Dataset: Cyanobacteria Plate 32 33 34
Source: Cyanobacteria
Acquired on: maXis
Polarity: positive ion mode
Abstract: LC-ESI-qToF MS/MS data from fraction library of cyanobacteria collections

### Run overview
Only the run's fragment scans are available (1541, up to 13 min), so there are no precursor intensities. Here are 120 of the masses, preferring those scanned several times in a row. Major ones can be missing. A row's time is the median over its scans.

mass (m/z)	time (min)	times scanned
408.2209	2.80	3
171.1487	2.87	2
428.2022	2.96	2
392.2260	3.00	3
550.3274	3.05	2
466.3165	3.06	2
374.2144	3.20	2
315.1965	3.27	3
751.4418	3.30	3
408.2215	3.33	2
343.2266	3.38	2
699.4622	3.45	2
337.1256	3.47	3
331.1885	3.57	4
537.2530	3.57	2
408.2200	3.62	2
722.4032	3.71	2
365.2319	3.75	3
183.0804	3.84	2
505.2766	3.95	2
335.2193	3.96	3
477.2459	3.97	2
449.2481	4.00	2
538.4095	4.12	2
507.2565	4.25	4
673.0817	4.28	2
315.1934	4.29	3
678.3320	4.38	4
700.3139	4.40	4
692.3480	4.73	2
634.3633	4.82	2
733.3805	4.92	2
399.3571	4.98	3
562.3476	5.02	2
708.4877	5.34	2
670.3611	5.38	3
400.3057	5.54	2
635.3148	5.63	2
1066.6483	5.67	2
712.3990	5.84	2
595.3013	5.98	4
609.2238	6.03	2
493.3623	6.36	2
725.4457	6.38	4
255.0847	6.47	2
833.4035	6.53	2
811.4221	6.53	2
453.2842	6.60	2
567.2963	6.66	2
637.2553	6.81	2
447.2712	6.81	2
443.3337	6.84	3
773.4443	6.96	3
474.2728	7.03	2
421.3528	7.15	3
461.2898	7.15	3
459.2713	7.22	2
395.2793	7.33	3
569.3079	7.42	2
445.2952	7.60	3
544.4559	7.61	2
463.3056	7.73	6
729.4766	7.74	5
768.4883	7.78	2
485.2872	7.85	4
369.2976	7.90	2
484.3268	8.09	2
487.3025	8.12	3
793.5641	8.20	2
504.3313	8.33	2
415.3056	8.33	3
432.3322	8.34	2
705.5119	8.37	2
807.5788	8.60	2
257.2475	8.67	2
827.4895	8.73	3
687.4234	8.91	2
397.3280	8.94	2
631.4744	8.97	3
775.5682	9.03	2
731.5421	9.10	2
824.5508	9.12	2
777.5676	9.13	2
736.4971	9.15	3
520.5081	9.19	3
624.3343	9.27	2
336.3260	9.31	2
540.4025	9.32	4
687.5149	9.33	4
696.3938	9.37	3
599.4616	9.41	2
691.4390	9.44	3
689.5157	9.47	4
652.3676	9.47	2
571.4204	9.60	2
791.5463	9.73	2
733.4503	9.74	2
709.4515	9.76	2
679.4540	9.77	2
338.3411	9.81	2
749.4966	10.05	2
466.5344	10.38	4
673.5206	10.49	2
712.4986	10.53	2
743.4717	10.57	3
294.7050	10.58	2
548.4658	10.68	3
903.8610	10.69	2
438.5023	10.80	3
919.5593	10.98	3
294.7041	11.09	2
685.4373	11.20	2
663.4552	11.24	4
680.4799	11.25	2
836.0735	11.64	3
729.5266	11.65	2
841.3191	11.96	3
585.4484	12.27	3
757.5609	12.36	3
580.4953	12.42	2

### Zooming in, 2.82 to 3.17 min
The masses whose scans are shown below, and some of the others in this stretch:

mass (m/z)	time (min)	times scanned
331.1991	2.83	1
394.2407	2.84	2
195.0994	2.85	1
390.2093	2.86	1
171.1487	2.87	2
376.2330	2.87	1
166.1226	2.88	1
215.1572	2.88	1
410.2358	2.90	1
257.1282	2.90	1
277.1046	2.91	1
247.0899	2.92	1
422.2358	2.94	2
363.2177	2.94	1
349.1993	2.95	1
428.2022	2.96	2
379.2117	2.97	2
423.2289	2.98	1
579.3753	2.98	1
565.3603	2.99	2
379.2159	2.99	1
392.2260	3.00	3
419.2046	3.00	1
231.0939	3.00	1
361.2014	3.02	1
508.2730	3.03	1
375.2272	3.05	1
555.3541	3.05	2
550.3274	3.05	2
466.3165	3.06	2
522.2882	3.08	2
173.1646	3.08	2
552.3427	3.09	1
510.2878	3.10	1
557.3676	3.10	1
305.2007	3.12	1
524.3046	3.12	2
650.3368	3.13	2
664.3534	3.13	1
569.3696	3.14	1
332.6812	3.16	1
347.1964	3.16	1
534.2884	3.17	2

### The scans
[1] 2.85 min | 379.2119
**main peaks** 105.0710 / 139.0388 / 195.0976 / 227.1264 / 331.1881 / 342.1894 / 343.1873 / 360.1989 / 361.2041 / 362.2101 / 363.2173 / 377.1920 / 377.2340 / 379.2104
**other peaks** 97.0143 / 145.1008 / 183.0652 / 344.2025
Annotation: Likely formula C21H30O6 ([M+H]+, ion C21H31O6+).

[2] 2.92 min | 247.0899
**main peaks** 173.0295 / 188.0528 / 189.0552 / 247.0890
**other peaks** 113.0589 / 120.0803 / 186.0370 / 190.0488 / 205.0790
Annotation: Likely formula C13H14N2OS ([M+H]+, ion C13H15N2OS+). Confidence 0.97.
Possible structures for C13H14N2OS [M+H]+ (probability):
  CC(=O)NC(Cc1ccccc1)c1nccs1 (in silico) (0.18)
  not listed (0.82)
Annotated peaks:
  173.0295: C10H7NS+•
  186.0370: C11H8NS+
  188.0528: C11H10NS+
  205.0790: C11H13N2S+
  247.0890: C13H15N2OS+ precursor

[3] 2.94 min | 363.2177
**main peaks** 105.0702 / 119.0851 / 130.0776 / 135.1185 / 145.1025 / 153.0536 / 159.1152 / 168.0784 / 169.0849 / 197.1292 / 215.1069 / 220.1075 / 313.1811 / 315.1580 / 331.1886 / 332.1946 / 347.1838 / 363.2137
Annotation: Likely formula C21H30O5 ([M+H]+, ion C21H31O5+). Confidence 0.84.
Annotated peaks:
  105.0702: C8H9+
  119.0851: C9H11+
  130.0776: C10H10+•
  153.0536: C8H9O3+
  168.0784: C9H12O3+•
  169.0849: C9H13O3+
  215.1069: C14H15O2+
  313.1811: C20H25O3+
  315.1580: C19H23O4+
  331.1886: C20H27O4+
  347.1838: C20H27O5+
  363.2137: C21H31O5+ precursor

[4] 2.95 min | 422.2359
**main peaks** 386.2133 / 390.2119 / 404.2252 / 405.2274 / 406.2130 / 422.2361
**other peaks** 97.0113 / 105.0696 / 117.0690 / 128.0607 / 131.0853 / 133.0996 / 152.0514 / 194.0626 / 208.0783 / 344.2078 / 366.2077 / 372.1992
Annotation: Ion formula probably C23H36NO4S+. Confidence 0.51.
Annotated peaks:
  97.0113: C5H5S+
  105.0696: C8H9+
  117.0690: C9H9+
  131.0853: C10H11+
  194.0626: C10H12NOS+
  208.0783: C11H14NOS+
  366.2077: C20H32NO3S+
  372.1992: C22H30NO2S+
  386.2133: C23H32NO2S+
  390.2119: C22H32NO3S+
  404.2252: C23H34NO3S+
  422.2361: C23H36NO4S+ precursor

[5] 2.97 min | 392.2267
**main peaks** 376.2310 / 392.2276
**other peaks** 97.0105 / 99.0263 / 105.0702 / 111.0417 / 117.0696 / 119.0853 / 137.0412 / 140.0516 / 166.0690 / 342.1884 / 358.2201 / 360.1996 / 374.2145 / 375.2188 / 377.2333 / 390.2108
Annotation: Ion formula probably C22H34NO3S+.

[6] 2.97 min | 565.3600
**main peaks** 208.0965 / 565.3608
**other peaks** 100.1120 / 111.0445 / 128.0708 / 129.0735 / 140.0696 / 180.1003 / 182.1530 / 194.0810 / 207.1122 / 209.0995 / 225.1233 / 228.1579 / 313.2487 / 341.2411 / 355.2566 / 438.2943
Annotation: Fragments with one fitting formula: 111.0445 C6H7O2+, 100.1120 C6H14N+. No confident formula. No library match.

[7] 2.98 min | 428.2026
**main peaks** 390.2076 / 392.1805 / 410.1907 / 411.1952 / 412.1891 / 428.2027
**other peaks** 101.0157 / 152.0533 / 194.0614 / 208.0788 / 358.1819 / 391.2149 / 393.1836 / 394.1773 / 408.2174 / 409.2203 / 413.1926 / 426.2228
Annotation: Precursor loses H2O to 410.1907, 2 H2O to 392.1805. No confident formula. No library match.

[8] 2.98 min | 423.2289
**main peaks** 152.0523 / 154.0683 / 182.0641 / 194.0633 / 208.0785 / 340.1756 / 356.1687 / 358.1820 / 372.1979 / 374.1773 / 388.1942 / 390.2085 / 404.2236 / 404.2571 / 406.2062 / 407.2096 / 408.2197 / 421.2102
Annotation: Formula candidates: C22H35N2O4S+ 0.24. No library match.

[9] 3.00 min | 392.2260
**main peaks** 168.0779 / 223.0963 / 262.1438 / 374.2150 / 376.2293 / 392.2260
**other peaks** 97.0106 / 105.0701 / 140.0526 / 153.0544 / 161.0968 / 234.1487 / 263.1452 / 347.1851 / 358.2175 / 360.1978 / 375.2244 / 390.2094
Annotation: Precursor loses H2O to 374.2150, CH4O to 360.1978. Fragments with one fitting formula: 105.0701 C8H9+. No confident formula. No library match.

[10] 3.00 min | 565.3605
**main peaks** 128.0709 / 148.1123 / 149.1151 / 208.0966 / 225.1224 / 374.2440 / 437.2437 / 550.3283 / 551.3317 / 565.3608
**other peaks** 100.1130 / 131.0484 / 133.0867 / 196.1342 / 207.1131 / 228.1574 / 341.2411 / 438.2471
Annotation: Fragments with one fitting formula: 148.1123 C10H14N+, 133.0867 C6H13O3+, 128.0709 C6H10NO2+, 100.1130 C6H14N+. No confident formula. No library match.

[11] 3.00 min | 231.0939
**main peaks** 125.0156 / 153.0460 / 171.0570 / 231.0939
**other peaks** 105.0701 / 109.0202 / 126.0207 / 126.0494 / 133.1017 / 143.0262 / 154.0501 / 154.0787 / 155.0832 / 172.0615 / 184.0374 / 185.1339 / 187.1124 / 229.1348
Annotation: The ion is C14H16OP+.

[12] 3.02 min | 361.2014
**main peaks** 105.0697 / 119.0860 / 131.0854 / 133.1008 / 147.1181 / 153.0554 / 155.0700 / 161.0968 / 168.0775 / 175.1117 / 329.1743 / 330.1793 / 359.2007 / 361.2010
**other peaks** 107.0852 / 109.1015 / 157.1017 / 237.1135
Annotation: Comes out with scan 1, and the two masses fit one molecule, C21H30O6, as [M+H]+ there and [M+H-H2O]+ here. The ion is then C21H29O5+.
Annotated peaks:
  105.0697: C8H9+
  107.0852: C8H11+
  109.1015: C8H13+
  119.0860: C9H11+
  131.0854: C10H11+
  133.1008: C10H13+
  153.0554: C8H9O3+
  155.0700: C8H11O3+
  157.1017: C12H13+
  161.0968: C11H13O+
  168.0775: C9H12O3+•
  175.1117: C12H15O+
  237.1135: C13H17O4+
  329.1743: C20H25O4+
  361.2010: C21H29O5+ precursor

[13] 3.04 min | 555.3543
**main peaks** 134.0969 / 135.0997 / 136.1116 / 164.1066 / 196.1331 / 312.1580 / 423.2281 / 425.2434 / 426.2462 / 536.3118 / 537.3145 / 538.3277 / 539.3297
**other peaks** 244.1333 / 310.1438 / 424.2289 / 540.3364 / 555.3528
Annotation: Ion formula probably C31H47N4O5+. Confidence 0.65.
Annotated peaks:
  134.0969: C9H12N+
  136.1116: C9H14N+
  164.1066: C10H14NO+
  196.1331: C11H18NO2+
  244.1333: C15H18NO2+
  310.1438: C19H20NO3+
  423.2281: C25H31N2O4+
  425.2434: C25H33N2O4+
  538.3277: C31H44N3O5+
  555.3528: C31H47N4O5+ precursor

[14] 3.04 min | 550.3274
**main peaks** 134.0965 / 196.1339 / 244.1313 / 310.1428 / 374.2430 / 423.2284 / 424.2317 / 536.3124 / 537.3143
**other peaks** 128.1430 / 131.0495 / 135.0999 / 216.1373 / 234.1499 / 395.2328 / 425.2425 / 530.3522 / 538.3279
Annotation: Ion formula probably C32H44N3O5+. Confidence 0.51.
Annotated peaks:
  128.1430: C8H18N+
  131.0495: C9H7O+
  134.0965: C9H12N+
  196.1339: C11H18NO2+
  216.1373: C14H18NO+
  234.1499: C14H20NO2+
  310.1428: C19H20NO3+
  374.2430: C21H32N3O3+
  395.2328: C24H31N2O3+
  423.2284: C25H31N2O4+
  425.2425: C25H33N2O4+
  536.3124: C31H42N3O5+

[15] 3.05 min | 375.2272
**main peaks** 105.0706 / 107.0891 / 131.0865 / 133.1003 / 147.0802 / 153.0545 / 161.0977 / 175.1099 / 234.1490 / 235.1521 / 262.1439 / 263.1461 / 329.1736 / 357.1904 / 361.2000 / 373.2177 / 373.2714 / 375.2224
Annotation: Fragments with one fitting formula: 131.0865 C10H11+, 105.0706 C8H9+. No confident formula. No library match.

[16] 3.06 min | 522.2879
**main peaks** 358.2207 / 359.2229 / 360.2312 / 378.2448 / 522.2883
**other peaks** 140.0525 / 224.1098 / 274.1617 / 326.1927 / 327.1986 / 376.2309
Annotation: Formula candidates: C28H44NO6S+ 0.46. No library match.

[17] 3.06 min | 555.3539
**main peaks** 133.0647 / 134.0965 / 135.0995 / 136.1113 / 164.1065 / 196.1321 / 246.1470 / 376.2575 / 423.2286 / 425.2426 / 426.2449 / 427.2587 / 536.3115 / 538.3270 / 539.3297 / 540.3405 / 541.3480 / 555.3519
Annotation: Ion formula probably C31H47N4O5+. Confidence 0.65.
Annotated peaks:
  133.0647: C9H9O+
  134.0965: C9H12N+
  136.1113: C9H14N+
  164.1065: C10H14NO+
  196.1321: C11H18NO2+
  376.2575: C21H34N3O3+
  423.2286: C25H31N2O4+
  425.2426: C25H33N2O4+
  427.2587: C25H35N2O4+
  538.3270: C31H44N3O5+
  555.3519: C31H47N4O5+ precursor

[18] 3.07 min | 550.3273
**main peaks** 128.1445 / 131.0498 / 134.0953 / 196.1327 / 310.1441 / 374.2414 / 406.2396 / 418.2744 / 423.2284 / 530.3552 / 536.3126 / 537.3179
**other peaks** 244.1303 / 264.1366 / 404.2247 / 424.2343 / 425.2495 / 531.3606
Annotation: Ion formula probably C32H44N3O5+. Confidence 0.51.
Annotated peaks:
  131.0498: C9H7O+
  134.0953: C9H12N+
  196.1327: C11H18NO2+
  264.1366: C18H18NO+
  310.1441: C19H20NO3+
  374.2414: C21H32N3O3+
  418.2744: C28H36NO2+
  423.2284: C25H31N2O4+
  425.2495: C30H33O2+
  536.3126: C31H42N3O5+

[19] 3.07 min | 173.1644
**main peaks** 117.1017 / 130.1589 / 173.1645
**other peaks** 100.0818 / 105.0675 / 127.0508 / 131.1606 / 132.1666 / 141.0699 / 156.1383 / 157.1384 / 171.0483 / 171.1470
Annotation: Likely formula C9H20N2O ([M+H]+, ion C9H21N2O+). A better scan would help confirm this. Confidence 0.82.
Possible structures for C9H20N2O [M+H]+ (probability):
  1,1-dibutylurea, CCCCN(CCCC)C(N)=O (0.23)
  1,1-bis(2-methylpropyl)urea, CC(C)CN(CC(C)C)C(N)=O (0.03)
  not listed (0.74)
Annotated peaks:
  117.1017: C5H13N2O+
  130.1589: C8H20N+
  156.1383: C9H18NO+
  173.1645: C9H21N2O+ precursor

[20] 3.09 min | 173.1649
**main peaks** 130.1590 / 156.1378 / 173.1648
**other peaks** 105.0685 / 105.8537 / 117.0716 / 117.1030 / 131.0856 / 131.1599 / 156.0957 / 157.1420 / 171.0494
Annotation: Likely formula C9H20N2O ([M+H]+, ion C9H21N2O+). A better scan would help confirm this. Confidence 0.84.
Possible structures for C9H20N2O [M+H]+ (probability):
  1,1-dibutylurea, CCCCN(CCCC)C(N)=O (0.25)
  1,1-bis(2-methylpropyl)urea, CC(C)CN(CC(C)C)C(N)=O (0.03)
  not listed (0.72)
Annotated peaks:
  117.1030: C5H13N2O+
  130.1590: C8H20N+
  156.1378: C9H18NO+
  173.1648: C9H21N2O+ precursor

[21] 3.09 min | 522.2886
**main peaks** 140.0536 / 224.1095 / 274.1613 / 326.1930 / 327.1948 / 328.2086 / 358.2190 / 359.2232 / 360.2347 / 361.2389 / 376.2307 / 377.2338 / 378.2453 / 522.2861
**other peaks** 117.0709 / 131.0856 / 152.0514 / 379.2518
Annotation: Precursor loses C6H10O4 to 376.2307, C6H10O5 to 360.2347. Fragments with one fitting formula: 131.0856 C10H11+, 117.0709 C9H9+. Formula candidates: C28H44NO6S+ 0.47. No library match.

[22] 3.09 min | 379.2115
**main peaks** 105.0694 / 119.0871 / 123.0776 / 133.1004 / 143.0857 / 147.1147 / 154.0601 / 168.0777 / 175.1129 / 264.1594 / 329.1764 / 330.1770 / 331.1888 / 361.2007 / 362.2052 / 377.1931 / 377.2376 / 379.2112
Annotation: The ion is C21H31O6+. Confidence 0.99.
Annotated peaks:
  105.0694: C8H9+
  133.1004: C10H13+
  143.0857: C11H11+
  168.0777: C9H12O3+•
  329.1764: C20H25O4+
  331.1888: C20H27O4+
  361.2007: C21H29O5+
  379.2112: C21H31O6+ precursor

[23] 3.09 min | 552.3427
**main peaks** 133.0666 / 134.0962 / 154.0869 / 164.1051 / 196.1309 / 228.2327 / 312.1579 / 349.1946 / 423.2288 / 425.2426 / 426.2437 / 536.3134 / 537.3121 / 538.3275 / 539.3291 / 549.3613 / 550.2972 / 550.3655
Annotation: Fragments with one fitting formula: 154.0869 C8H12NO2+, 134.0962 C9H12N+. No confident formula. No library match.

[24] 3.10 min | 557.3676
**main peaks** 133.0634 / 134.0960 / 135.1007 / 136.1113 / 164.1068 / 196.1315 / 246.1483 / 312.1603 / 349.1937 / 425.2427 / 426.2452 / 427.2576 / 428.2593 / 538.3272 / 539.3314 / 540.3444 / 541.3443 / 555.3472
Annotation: Fragments with one fitting formula: 136.1113 C9H14N+, 134.0960 C9H12N+. No confident formula. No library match.

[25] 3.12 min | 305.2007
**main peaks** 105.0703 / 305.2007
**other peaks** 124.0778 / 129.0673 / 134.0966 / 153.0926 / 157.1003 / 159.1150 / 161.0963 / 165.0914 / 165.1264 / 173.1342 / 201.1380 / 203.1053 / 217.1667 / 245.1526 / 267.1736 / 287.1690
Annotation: Ion formula probably C21H25N2+.

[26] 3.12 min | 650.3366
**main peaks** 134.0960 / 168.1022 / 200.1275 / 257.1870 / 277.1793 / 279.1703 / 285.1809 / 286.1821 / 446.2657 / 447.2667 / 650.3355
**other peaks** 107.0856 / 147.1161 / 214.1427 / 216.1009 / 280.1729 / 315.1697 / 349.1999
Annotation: Fragments with one fitting formula: 147.1161 C11H15+, 134.0960 C9H12N+, 107.0856 C8H11+. No confident formula. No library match.

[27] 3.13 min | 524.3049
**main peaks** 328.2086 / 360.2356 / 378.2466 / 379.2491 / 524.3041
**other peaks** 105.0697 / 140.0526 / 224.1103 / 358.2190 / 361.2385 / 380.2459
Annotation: Ion formula probably C28H46NO6S+. Confidence 0.68.
Annotated peaks:
  105.0697: C8H9+
  140.0526: C7H10NS+
  224.1103: C12H18NOS+
  328.2086: C21H30NS+
  358.2190: C22H32NOS+
  378.2466: C22H36NO2S+
  380.2459: C18H38NO5S+
  524.3041: C28H46NO6S+ precursor

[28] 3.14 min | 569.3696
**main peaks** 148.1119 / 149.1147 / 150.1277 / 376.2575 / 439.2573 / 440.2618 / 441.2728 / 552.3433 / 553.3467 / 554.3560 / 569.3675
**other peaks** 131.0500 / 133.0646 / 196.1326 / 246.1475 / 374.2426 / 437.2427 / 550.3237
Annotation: Precursor loses NH3 to 552.3433. Fragments with one fitting formula: 150.1277 C10H16N+, 148.1119 C10H14N+. No confident formula. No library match.

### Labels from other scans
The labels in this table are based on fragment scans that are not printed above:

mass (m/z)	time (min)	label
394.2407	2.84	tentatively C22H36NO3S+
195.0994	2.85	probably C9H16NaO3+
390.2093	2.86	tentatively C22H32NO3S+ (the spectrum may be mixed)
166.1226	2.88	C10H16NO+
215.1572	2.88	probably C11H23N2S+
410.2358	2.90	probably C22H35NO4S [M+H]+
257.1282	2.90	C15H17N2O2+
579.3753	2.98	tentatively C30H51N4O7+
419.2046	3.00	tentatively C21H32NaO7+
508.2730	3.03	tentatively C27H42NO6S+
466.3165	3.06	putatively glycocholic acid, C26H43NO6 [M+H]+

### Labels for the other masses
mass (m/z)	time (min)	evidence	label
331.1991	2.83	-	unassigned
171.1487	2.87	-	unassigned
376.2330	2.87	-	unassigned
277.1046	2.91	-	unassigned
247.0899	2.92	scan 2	probably C13H14N2OS [M+H]+
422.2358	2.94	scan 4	tentatively C23H36NO4S+
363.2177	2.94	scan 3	probably C21H30O5 [M+H]+
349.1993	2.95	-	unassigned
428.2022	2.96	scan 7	unassigned
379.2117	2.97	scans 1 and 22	probably C21H30O6 [M+H]+
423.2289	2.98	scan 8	unassigned
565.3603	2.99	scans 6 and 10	unassigned
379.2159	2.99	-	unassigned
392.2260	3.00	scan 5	tentatively C22H34NO3S+
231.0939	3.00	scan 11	probably C14H16OP+
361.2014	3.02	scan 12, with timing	probably [M+H-H2O]+ of the molecule that gives 379.2117 (C21H30O6)
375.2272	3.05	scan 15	unassigned
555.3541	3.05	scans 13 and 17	tentatively C31H47N4O5+
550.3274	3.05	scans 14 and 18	tentatively C32H44N3O5+
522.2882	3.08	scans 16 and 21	unassigned
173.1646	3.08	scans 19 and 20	probably C9H20N2O [M+H]+
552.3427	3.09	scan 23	unassigned
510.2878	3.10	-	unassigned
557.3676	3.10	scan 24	unassigned
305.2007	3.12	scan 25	tentatively C21H25N2+
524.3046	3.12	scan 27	tentatively C28H46NO6S+
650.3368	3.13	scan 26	unassigned
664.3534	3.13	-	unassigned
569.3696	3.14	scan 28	unassigned
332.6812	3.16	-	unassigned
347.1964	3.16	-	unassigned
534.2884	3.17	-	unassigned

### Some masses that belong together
- At 2.97 min, 2 masses probably come from one molecule, C21H30O6: 379.2117 [M+H]+ and 361.2014 [M+H-H2O]+.